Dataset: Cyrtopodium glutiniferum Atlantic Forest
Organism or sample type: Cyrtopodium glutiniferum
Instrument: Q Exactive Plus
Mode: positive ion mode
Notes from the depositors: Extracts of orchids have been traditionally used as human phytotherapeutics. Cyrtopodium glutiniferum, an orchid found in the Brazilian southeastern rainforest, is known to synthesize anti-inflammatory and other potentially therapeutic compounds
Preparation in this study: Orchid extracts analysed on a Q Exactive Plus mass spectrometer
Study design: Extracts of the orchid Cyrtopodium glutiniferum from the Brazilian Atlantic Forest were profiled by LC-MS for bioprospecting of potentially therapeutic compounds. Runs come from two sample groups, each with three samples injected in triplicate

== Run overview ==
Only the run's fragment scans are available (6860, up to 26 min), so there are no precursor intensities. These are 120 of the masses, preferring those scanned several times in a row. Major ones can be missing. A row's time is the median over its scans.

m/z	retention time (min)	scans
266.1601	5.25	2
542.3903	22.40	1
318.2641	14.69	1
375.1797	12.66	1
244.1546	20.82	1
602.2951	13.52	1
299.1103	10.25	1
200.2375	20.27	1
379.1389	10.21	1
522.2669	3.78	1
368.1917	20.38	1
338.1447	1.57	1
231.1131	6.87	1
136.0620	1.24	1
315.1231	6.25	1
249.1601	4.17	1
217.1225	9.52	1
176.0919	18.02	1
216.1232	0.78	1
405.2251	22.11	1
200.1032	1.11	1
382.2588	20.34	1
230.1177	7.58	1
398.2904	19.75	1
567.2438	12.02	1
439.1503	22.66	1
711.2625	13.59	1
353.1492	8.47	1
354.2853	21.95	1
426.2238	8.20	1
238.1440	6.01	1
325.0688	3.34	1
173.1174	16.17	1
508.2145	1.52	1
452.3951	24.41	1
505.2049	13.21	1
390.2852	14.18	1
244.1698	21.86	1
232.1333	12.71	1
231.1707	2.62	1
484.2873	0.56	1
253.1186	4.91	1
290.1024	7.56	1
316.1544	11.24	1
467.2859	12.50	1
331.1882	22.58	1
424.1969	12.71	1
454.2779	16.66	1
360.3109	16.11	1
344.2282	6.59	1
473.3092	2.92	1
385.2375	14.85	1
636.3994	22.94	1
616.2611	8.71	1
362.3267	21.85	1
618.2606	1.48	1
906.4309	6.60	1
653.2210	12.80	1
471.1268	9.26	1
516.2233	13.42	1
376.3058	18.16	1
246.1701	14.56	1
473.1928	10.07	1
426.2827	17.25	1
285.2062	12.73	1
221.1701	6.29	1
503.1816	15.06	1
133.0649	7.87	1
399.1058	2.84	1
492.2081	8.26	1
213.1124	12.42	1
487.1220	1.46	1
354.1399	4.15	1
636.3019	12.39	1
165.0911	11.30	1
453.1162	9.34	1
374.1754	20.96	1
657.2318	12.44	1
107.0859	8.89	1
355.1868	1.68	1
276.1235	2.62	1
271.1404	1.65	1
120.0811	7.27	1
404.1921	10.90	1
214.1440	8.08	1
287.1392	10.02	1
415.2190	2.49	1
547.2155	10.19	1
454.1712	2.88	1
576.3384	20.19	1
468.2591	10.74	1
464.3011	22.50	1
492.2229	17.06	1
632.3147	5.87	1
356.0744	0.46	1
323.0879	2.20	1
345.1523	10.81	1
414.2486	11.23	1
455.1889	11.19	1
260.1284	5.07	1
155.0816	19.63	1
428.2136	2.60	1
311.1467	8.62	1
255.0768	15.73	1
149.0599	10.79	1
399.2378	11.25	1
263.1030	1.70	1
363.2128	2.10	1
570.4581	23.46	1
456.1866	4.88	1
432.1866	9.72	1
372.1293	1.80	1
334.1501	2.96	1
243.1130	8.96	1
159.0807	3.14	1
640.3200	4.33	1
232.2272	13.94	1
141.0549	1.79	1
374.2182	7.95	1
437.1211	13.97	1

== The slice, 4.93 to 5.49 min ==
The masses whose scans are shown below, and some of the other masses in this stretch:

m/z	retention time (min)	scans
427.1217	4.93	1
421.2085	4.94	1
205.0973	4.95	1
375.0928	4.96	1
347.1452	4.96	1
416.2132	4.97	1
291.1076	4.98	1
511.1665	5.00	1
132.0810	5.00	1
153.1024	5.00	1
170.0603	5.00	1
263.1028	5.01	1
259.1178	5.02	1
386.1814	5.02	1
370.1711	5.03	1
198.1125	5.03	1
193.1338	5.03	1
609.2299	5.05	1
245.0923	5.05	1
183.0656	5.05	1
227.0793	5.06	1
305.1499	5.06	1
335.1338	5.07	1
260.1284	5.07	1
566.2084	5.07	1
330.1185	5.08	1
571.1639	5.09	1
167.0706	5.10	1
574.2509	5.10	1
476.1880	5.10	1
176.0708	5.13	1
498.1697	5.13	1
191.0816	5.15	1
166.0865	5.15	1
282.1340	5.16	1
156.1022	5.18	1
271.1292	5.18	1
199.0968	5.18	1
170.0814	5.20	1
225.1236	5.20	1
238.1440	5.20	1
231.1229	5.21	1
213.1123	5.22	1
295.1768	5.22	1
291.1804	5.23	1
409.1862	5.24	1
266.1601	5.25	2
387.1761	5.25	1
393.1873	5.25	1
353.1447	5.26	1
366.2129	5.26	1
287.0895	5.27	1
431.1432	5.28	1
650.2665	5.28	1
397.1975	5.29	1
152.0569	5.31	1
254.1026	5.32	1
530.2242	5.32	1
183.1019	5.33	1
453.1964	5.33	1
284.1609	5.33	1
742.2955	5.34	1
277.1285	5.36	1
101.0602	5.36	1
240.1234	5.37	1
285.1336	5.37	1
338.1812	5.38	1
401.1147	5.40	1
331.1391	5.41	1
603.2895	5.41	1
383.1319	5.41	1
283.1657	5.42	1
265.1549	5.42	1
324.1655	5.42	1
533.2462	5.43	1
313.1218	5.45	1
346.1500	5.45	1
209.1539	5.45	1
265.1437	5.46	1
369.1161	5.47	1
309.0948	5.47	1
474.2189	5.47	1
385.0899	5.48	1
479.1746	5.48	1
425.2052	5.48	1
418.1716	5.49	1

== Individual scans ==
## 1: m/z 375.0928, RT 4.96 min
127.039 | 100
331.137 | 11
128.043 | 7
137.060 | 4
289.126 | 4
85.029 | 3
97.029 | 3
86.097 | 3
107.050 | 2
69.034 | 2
Likely formula C15H18O11 ([M+H]+, ion C15H19O11+). Confidence 0.95.
Chance of each structure for C15H18O11 [M+H]+: Cc1occc(=O)c1OC1OC(COC(=O)CC(=O)O)C(O)C(O)C1O (in silico) (0.20) | none of these (0.80)
Fragment ions: 127.039 C6H7O3+

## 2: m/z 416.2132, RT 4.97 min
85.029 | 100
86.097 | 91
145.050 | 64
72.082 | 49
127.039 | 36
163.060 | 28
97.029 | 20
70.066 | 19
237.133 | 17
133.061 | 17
Composition C16H34NO11+; not identified further. Confidence 0.99.
Fragment ions: 85.029 C4H5O2+ | 97.029 C5H5O2+ | 127.039 C6H7O3+ | 145.050 C6H9O4+ | 163.060 C6H11O5+

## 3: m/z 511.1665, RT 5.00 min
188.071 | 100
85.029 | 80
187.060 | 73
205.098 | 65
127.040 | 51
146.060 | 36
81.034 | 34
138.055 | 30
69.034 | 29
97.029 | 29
Composition C20H31O15+; not identified further. Confidence 0.93.
Fragment ions: 69.034 C4H5O+ | 81.034 C5H5O+ | 85.029 C4H5O2+ | 97.029 C5H5O2+ | 127.040 C6H7O3+ | 187.060 C8H11O5+

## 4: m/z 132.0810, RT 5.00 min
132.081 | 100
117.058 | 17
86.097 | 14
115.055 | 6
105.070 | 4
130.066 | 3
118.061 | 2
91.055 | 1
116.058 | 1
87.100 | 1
Composition C9H10N+; not identified further. Confidence 1.00. Likely class: Indoles and derivatives.
Fragment ions: 91.055 C7H7+ (C2H3N lost) | 105.070 C8H9+ (HCN lost) | 115.055 C9H7+ (NH3 lost) | 117.058 C8H7N+• | 132.081 C9H10N+ precursor

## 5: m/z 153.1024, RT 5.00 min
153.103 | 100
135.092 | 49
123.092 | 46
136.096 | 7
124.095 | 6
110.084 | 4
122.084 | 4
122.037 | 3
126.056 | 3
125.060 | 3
Composition C8H13N2O+; not identified further. Confidence 1.00.
Fragment ions: 123.092 C7H11N2+ (CH2O lost) | 135.092 C8H11N2+ (H2O lost) | 153.103 C8H13N2O+ precursor

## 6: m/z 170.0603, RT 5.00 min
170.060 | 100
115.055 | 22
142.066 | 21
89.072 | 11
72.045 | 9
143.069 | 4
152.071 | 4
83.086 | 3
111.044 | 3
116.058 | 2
Composition C11H8NO+; not identified further. Confidence 0.98.
Chance of each structure for C11H9NO2 [M+H-H2O]+: Indoleacrylic acid, O=C(O)C=Cc1c[nH]c2ccccc12 (0.48) | 3-amino-2-naphthoic acid, Nc1cc2ccccc2cc1C(=O)O (0.09) | none of these (0.43)
Fragment ions: 115.055 C9H7+ (C2HNO lost) | 142.066 C10H8N+ (CO lost) | 170.060 C11H8NO+ precursor

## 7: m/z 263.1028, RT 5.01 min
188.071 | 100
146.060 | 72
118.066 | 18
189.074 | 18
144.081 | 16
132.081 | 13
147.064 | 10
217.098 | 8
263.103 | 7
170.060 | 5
Likely formula C13H14N2O4 ([M+H]+, ion C13H15N2O4+). Confidence 0.99.
Fragment ions: 118.066 C8H8N+ (C5H7NO4 lost) | 132.081 C9H10N+ (C4H5NO4 lost) | 144.081 C10H10N+ (C3H5NO4 lost) | 146.060 C9H8NO+ (C4H7NO3 lost) | 170.060 C11H8NO+ (C2H7NO3 lost) | 188.071 C11H10NO2+ (C2H5NO2 lost) | 217.098 C12H13N2O2+ (CH2O2 lost) | 263.103 C13H15N2O4+ precursor

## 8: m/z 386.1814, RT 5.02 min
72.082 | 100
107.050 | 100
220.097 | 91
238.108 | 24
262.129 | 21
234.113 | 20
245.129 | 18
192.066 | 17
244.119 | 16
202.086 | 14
Composition C18H28NO8+; not identified further. Confidence 0.95.
Fragment ions: 72.082 C4H10N+ | 107.050 C7H7O+ | 192.066 C10H10NO3+ (C8H18O5 lost) | 202.086 C12H12NO2+ | 220.097 C12H14NO3+ (C6H14O5 lost) | 234.113 C13H16NO3+ (C5H12O5 lost) | 238.108 C12H16NO4+ (C6H12O4 lost) | 244.119 C11H18NO5+ (C7H10O3 lost) | 262.129 C11H20NO6+ (C7H8O2 lost)

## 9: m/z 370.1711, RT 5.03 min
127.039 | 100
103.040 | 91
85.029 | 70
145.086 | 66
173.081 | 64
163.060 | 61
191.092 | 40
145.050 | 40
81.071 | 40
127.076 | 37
Likely formula C14H24O10 ([M+NH4]+, ion C14H28NO10+). Confidence 0.99.
Fragment ions: 81.071 C6H9+ | 85.029 C4H5O2+ | 103.040 C4H7O3+ | 127.039 C6H7O3+ | 127.076 C7H11O2+ | 145.050 C6H9O4+ | 145.086 C7H13O3+ | 163.060 C6H11O5+ | 173.081 C8H13O4+ (C6H15NO6 lost) | 191.092 C8H15O5+ (C6H13NO5 lost)

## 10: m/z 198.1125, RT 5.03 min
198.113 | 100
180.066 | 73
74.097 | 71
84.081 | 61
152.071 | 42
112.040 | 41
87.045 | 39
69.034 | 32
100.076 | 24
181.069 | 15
Composition C10H16NO3+; not identified further. Confidence 0.99.
Fragment ions: 69.034 C4H5O+ (C6H11NO2 lost) | 74.097 C4H12N+ (C6H4O3 lost) | 84.081 C5H10N+ (C5H6O3 lost) | 87.045 C4H7O2+ (C6H9NO lost) | 100.076 C5H10NO+ (C5H6O2 lost) | 112.040 C5H6NO2+ (C5H10O lost) | 152.071 C8H10NO2+ (C2H6O lost) | 198.113 C10H16NO3+ precursor

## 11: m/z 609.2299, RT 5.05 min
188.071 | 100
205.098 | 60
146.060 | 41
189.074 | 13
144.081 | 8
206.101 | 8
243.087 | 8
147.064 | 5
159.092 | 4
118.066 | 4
Fragments with one fitting formula: 146.060 C9H8NO+, 144.081 C10H10N+.

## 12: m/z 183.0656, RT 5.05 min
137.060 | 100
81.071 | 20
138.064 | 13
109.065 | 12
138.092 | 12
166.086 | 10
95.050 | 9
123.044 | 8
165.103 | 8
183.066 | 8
Likely formula C9H10O4 ([M+H]+, ion C9H11O4+). Confidence 0.97.
Fragment ions: 81.071 C6H9+ (C3H2O4 lost) | 95.050 C6H7O+ (C3H4O3 lost) | 109.065 C7H9O+ (C2H2O3 lost) | 123.044 C7H7O2+ (C2H4O2 lost) | 137.060 C8H9O2+ (CH2O2 lost) | 183.066 C9H11O4+ precursor

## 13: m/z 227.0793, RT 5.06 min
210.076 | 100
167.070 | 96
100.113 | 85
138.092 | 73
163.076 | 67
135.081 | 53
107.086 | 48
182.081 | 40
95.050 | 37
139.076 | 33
[M+Na]+ of C11H12N2O2, probably Tryptophan, NC(Cc1c[nH]c2ccccc12)C(=O)O. Another ion of the same compound would help confirm this. Confidence 0.73.
Fragment ions: 95.050 C6H7O+ (C5H5N2NaO lost) | 107.086 C8H11+ (C3HN2NaO2 lost) | 135.081 C9H11O+ (C2HN2NaO lost) | 139.076 C8H11O2+ (C3HN2Na lost) | 163.076 C10H11O2+ (CHN2Na lost) | 167.070 C10H10NNa+• | 210.076 C11H11N2NaO+•

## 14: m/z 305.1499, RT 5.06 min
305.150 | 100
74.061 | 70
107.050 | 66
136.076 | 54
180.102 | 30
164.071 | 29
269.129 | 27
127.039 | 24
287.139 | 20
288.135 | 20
Composition C16H21N2O4+; not identified further. Confidence 0.99.
Fragment ions: 74.061 C3H8NO+ | 107.050 C7H7O+ (C9H14N2O3 lost) | 127.039 C6H7O3+ (C10H14N2O lost) | 136.076 C8H10NO+ (C8H11NO3 lost) | 164.071 C9H10NO2+ (C7H11NO2 lost) | 180.102 C10H14NO2+ (C6H7NO2 lost) | 305.150 C16H21N2O4+ precursor

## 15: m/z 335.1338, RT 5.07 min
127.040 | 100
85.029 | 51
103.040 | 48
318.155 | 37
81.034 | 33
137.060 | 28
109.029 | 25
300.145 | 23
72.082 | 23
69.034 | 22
Comes out with scan 9, and together they fit one molecule, C14H24O10, as [M+NH4]+ there and [M+H-H2O]+ here. From this scan alone: Fragments with one fitting formula: 127.040 C6H7O3+, 109.029 C6H5O2+, 103.040 C4H7O3+, 85.029 C4H5O2+, 81.034 C5H5O+.

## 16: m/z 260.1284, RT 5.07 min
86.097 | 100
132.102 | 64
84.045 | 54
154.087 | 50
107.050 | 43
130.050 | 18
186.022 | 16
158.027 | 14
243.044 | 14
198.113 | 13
Composition C15H18NO3+; not identified further. Confidence 0.97.
Fragment ions: 84.045 C4H6NO+ (C11H12O2 lost) | 86.097 C5H12N+ (C10H6O3 lost) | 107.050 C7H7O+ (C8H11NO2 lost) | 130.050 C5H8NO3+ (C10H10 lost) | 154.087 C8H12NO2+ (C7H6O lost)

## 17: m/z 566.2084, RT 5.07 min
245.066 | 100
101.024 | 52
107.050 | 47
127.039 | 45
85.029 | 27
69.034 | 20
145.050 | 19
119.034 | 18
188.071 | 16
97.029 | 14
Likely formula C23H32O15 ([M+NH4]+, ion C23H36NO15+). Confidence 0.99. Likely class: Saccharolipids.
Fragment ions: 69.034 C4H5O+ | 85.029 C4H5O2+ | 97.029 C5H5O2+ | 101.024 C4H5O3+ | 107.050 C7H7O+ | 119.034 C4H7O4+ | 127.039 C6H7O3+ | 145.050 C6H9O4+ | 188.071 C11H10NO2+ | 245.066 C10H13O7+

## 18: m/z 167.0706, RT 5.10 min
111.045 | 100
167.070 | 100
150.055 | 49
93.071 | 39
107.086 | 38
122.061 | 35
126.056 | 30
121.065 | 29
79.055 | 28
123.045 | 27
Composition C9H11O3+; not identified further. Confidence 0.99.
Fragment ions: 79.055 C6H7+ (C3H4O3 lost) | 93.071 C7H9+ (C2H2O3 lost) | 111.045 C6H7O2+ (C3H4O lost) | 121.065 C8H9O+ (CH2O2 lost) | 123.045 C7H7O2+ (C2H4O lost) | 167.070 C9H11O3+ precursor

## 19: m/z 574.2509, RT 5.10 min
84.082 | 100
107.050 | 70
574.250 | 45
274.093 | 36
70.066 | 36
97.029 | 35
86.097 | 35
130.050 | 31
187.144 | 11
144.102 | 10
Fragments with one fitting formula: 144.102 C7H14NO2+, 130.050 C5H8NO3+, 107.050 C7H7O+, 97.029 C5H5O2+, 86.097 C5H12N+, 84.082 C5H10N+, 70.066 C4H8N+. Possible markers: 86.097 (leucine or isoleucine immonium), 84.082 (lysine or pipecolate immonium), 70.066 (proline immonium).

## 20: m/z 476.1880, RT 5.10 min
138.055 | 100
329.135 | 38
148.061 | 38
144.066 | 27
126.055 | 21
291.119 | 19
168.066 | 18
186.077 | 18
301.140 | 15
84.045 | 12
Level 3: C19H29N3O11 | [M+H]+ | (anNAM)-Ae or isomer | CC(=O)NC1C2OCC(O2)C(O)C1OC(C)C(=O)NC(C)C(=O)NC(CCC(=O)O)C(=O)O.
Fragment ions: 126.055 C6H8NO2+ | 138.055 C7H8NO2+ | 144.066 C6H10NO3+ | 148.061 C5H10NO4+ | 168.066 C8H10NO3+ | 186.077 C8H12NO4+ | 301.140 C13H21N2O6+ (C6H9NO5 lost) | 329.135 C14H21N2O7+ (C5H9NO4 lost)

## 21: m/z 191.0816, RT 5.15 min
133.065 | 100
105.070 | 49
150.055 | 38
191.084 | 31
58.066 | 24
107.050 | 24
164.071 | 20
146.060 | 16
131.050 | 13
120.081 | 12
Composition C10H11N2O2+; not identified further. Confidence 0.93.
Fragment ions: 105.070 C8H9+ (C2H2N2O2 lost) | 107.050 C7H7O+ (C3H4N2O lost) | 120.081 C8H10N+ (C2HNO2 lost) | 131.050 C9H7O+ (CH4N2O lost) | 133.065 C9H9O+ (CH2N2O lost) | 146.060 C9H8NO+ (CH3NO lost) | 150.055 C8H8NO2+ (C2H3N lost) | 164.071 C9H10NO2+ (HCN lost) | 191.084 C10H11N2O2+ precursor

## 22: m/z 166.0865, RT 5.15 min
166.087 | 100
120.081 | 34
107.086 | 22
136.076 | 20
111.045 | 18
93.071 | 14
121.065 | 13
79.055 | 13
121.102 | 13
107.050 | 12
Composition C9H12NO2+; not identified further. Confidence 1.00.
Fragment ions: 79.055 C6H7+ (C3H5NO2 lost) | 93.071 C7H9+ (C2H3NO2 lost) | 107.050 C7H7O+ (C2H5NO lost) | 107.086 C8H11+ (CHNO2 lost) | 111.045 C6H7O2+ (C3H5N lost) | 120.081 C8H10N+ (CH2O2 lost) | 121.065 C8H9O+ (CH3NO lost) | 136.076 C8H10NO+ (CH2O lost) | 166.087 C9H12NO2+ precursor

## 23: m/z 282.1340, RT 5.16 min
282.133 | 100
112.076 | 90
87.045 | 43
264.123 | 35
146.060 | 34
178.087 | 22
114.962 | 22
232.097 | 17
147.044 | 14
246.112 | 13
Likely formula C14H19NO5 ([M+H]+, ion C14H20NO5+). Confidence 0.82.
Fragment ions: 87.045 C4H7O2+ (C10H13NO3 lost) | 112.076 C6H10NO+ (C8H10O4 lost) | 146.060 C9H8NO+ (C5H12O4 lost) | 147.044 C9H7O2+ (C5H13NO3 lost) | 178.087 C10H12NO2+ (C4H8O3 lost) | 232.097 C13H14NO3+ | 264.123 C14H18NO4+ (H2O lost) | 282.133 C14H20NO5+ precursor

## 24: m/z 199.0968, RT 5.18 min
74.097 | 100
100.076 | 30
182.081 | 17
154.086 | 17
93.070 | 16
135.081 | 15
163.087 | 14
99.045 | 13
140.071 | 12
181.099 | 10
Tentative composition C10H15O4+. Some main peaks are unassigned, so the spectrum may be mixed.

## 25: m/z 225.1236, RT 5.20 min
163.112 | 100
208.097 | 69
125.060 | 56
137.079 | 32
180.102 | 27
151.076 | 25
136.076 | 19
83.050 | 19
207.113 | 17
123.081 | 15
Likely formula C11H16N2O3 ([M+H]+, ion C11H17N2O3+). Confidence 0.84.
Fragment ions: 83.050 C5H7O+ (C6H10N2O2 lost) | 123.081 C8H11O+ (C3H6N2O2 lost) | 125.060 C7H9O2+ (C4H8N2O lost) | 136.076 C8H10NO+ (C3H7NO2 lost) | 151.076 C9H11O2+ (C2H6N2O lost) | 180.102 C10H14NO2+ (CH3NO lost) | 207.113 C11H15N2O2+ (H2O lost) | 208.097 C11H14NO3+ (NH3 lost)

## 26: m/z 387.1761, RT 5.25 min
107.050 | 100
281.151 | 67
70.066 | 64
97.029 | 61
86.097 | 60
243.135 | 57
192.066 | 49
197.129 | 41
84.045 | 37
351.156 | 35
Losses from the precursor: 2 H2O to 351.156. Fragments with one fitting formula: 107.050 C7H7O+, 97.029 C5H5O2+, 86.097 C5H12N+, 84.045 C4H6NO+. Possible markers: 86.097 (leucine or isoleucine immonium), 84.045 (glutamate or glutamine fragment).

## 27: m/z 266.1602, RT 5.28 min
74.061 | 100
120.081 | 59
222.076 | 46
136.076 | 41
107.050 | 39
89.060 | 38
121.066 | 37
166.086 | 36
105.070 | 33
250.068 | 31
Composition C11H24NO6+; not identified further. This scan alone may not settle the call. Confidence 0.93.
Fragment ions: 89.060 C4H9O2+ (C7H15NO4 lost) | 105.070 C8H9+ | 107.050 C7H7O+ | 121.066 C8H9O+ | 166.086 C9H12NO2+

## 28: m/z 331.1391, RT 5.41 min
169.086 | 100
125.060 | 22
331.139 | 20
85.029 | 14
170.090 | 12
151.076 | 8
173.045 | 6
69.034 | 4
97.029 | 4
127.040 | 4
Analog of 2-methyl-3-[(2S,3R,4S,5S,6R)-3,4,5-trihydroxy-6-(hydroxymethyl)oxan-2-yl]oxypyran-4-one (Cc1occc(=O)c1OC1OC(CO)C(O)C(O)C1O); mass difference +42.0470, +C3H6. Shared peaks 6, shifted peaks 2. Formula C15H22O8, [M+H]+. The formula is firmer than the structure.
Fragment ions: 69.034 C4H5O+ | 85.029 C4H5O2+ | 97.029 C5H5O2+ | 127.040 C6H7O3+ | 151.076 C9H11O2+ (C6H12O6 lost) | 169.086 C9H13O3+ (C6H10O5 lost) | 331.139 C15H23O8+ precursor

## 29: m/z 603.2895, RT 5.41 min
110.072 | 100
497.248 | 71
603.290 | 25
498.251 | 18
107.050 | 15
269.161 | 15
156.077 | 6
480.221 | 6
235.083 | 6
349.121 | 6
Likely formula C27H38N8O8 ([M+H]+, ion C27H39N8O8+). Confidence 0.94.
Fragment ions: 107.050 C7H7O+ | 110.072 C5H8N3+ | 156.077 C6H10N3O2+ | 480.221 C20H30N7O7+ (C7H9NO lost) | 497.248 C20H33N8O7+ (C7H6O lost) | 603.290 C27H39N8O8+ precursor

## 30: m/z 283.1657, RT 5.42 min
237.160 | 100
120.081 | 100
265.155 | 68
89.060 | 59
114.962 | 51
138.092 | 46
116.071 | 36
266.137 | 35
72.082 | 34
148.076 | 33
Likely formula C14H22N2O4 ([M+H]+, ion C14H23N2O4+). Confidence 0.75. Likely class: Carboxylic acids and derivatives.
Fragment ions: 72.082 C4H10N+ | 116.071 C5H10NO2+ (C9H13NO2 lost) | 120.081 C8H10N+ (C6H13NO4 lost) | 138.092 C8H12NO+ (C6H11NO3 lost) | 148.076 C9H10NO+ (C5H13NO3 lost) | 237.160 C13H21N2O2+ (CH2O2 lost) | 265.155 C14H21N2O3+ (H2O lost)

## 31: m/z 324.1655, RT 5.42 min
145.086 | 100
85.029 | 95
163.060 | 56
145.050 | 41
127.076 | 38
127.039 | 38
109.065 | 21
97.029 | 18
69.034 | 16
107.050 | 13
Likely formula C13H22O8 ([M+NH4]+, ion C13H26NO8+). Confidence 0.99.
Fragment ions: 69.034 C4H5O+ | 85.029 C4H5O2+ | 97.029 C5H5O2+ | 107.050 C7H7O+ | 109.065 C7H9O+ | 127.039 C6H7O3+ | 127.076 C7H11O2+ (C6H15NO6 lost) | 145.050 C6H9O4+ (C7H17NO4 lost) | 145.086 C7H13O3+ (C6H13NO5 lost) | 163.060 C6H11O5+ (C7H15NO3 lost)

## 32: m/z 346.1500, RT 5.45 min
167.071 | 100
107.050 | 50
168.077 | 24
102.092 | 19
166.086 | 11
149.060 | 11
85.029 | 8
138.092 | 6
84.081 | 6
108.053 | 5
Composition C15H24NO8+; not identified further. Confidence 1.00.
Fragment ions: 85.029 C4H5O2+ | 107.050 C7H7O+ | 149.060 C9H9O2+ (C6H15NO6 lost) | 166.086 C9H12NO2+ (C6H12O6 lost) | 167.071 C9H11O3+ (C6H13NO5 lost)

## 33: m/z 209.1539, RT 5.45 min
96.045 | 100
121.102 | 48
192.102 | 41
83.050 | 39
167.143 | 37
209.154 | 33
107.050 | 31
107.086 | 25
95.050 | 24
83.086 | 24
Likely formula C13H20O2 ([M+H]+, ion C13H21O2+). Confidence 0.95.
Fragment ions: 83.050 C5H7O+ (C8H14O lost) | 83.086 C6H11+ (C7H10O2 lost) | 95.050 C6H7O+ (C7H14O lost) | 107.050 C7H7O+ (C6H14O lost) | 107.086 C8H11+ (C5H10O2 lost) | 121.102 C9H13+ (C4H8O2 lost) | 167.143 C11H19O+ (C2H2O lost) | 209.154 C13H21O2+ precursor

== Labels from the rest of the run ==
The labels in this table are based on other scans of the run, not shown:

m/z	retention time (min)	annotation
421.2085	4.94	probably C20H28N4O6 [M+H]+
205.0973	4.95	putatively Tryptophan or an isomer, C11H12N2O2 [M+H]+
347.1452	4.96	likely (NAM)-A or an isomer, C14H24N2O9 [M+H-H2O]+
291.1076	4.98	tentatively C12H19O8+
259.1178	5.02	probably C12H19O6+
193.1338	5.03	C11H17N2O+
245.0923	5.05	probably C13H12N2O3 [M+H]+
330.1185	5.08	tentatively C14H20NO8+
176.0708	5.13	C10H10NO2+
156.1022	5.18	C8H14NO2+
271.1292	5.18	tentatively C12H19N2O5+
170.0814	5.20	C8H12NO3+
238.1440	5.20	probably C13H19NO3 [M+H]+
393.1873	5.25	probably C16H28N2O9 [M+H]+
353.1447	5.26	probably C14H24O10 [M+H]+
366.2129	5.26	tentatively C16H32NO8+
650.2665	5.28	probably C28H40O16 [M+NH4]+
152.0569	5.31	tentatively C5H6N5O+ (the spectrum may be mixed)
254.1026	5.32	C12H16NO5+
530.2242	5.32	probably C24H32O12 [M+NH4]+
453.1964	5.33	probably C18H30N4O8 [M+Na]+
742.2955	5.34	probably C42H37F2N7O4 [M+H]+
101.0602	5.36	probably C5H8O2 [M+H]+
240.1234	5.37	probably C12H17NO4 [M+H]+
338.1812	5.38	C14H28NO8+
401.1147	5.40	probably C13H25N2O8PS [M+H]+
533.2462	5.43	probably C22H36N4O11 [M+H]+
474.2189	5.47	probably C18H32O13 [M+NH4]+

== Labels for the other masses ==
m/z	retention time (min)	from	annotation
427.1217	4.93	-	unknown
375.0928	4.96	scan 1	probably C15H18O11 [M+H]+
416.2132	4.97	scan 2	C16H34NO11+
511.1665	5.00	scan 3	C20H31O15+
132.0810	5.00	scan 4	C9H10N+
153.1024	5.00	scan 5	C8H13N2O+
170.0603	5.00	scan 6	C11H8NO+
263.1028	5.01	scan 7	probably C13H14N2O4 [M+H]+
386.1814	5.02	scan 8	C18H28NO8+
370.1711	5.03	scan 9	probably C14H24O10 [M+NH4]+
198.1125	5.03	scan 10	C10H16NO3+
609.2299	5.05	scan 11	unknown
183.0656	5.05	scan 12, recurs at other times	probably C9H10O4 [M+H]+ (perhaps background, or a peak's tail)
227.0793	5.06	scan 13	likely Tryptophan, C11H12N2O2 [M+Na]+
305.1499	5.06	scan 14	C16H21N2O4+
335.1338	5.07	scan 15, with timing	probably [M+H-H2O]+ of the molecule that gives 370.1711 (C14H24O10)
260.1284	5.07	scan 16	C15H18NO3+
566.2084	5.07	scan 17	probably C23H32O15 [M+NH4]+
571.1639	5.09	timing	probably [M+Na]+ of the molecule that gives 566.2084 (C23H32O15)
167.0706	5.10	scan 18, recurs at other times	C9H11O3+ (perhaps background, or a peak's tail)
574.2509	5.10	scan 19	unknown
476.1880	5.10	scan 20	tentatively (anNAM)-Ae or an isomer, C19H29N3O11 [M+H]+
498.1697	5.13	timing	probably [M+Na]+ of the molecule that gives 476.1880 (tentatively (anNAM)-Ae or an isomer)
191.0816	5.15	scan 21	C10H11N2O2+
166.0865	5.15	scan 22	C9H12NO2+
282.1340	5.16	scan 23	probably C14H19NO5 [M+H]+
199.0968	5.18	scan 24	tentatively C10H15O4+ (the spectrum may be mixed)
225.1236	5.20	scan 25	probably C11H16N2O3 [M+H]+
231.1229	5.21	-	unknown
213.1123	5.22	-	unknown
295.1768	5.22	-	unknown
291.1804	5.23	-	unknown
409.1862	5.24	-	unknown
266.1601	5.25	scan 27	probably C11H24NO6+
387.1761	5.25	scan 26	unknown
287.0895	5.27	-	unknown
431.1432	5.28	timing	probably [M+K]+ of the molecule that gives 393.1873 (C16H28N2O9)
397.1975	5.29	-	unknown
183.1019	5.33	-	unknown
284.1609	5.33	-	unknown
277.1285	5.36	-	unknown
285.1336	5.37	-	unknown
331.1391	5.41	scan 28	probably C15H22O8 [M+H]+
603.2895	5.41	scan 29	probably C27H38N8O8 [M+H]+
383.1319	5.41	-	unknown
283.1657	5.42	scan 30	probably C14H22N2O4 [M+H]+
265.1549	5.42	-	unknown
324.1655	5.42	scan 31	probably C13H22O8 [M+NH4]+
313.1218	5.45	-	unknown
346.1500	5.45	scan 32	C15H24NO8+
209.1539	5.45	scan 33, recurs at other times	probably C13H20O2 [M+H]+ (perhaps background, or a peak's tail)
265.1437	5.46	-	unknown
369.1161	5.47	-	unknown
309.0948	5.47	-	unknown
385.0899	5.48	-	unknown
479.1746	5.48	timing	probably [M+Na]+ of the molecule that gives 474.2189 (C18H32O13)
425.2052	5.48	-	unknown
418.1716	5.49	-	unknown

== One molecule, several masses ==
- At 5.03 min, 2 masses probably come from one molecule, C14H24O10: 370.1711 [M+NH4]+ and 335.1338 [M+H-H2O]+.
- At 5.07 min, 2 masses probably come from one molecule, C23H32O15: 566.2084 [M+NH4]+ and 571.1639 [M+Na]+.
- At 5.10 min, 2 masses probably come from one molecule, tentatively (anNAM)-Ae or an isomer (C19H29N3O11): 476.1880 [M+H]+ and 498.1697 [M+Na]+.
- At 5.25 min, 2 masses probably come from one molecule, C16H28N2O9: 393.1873 [M+H]+ and 431.1432 [M+K]+.
- At 5.47 min, 2 masses probably come from one molecule, C18H32O13: 474.2189 [M+NH4]+ and 479.1746 [M+Na]+.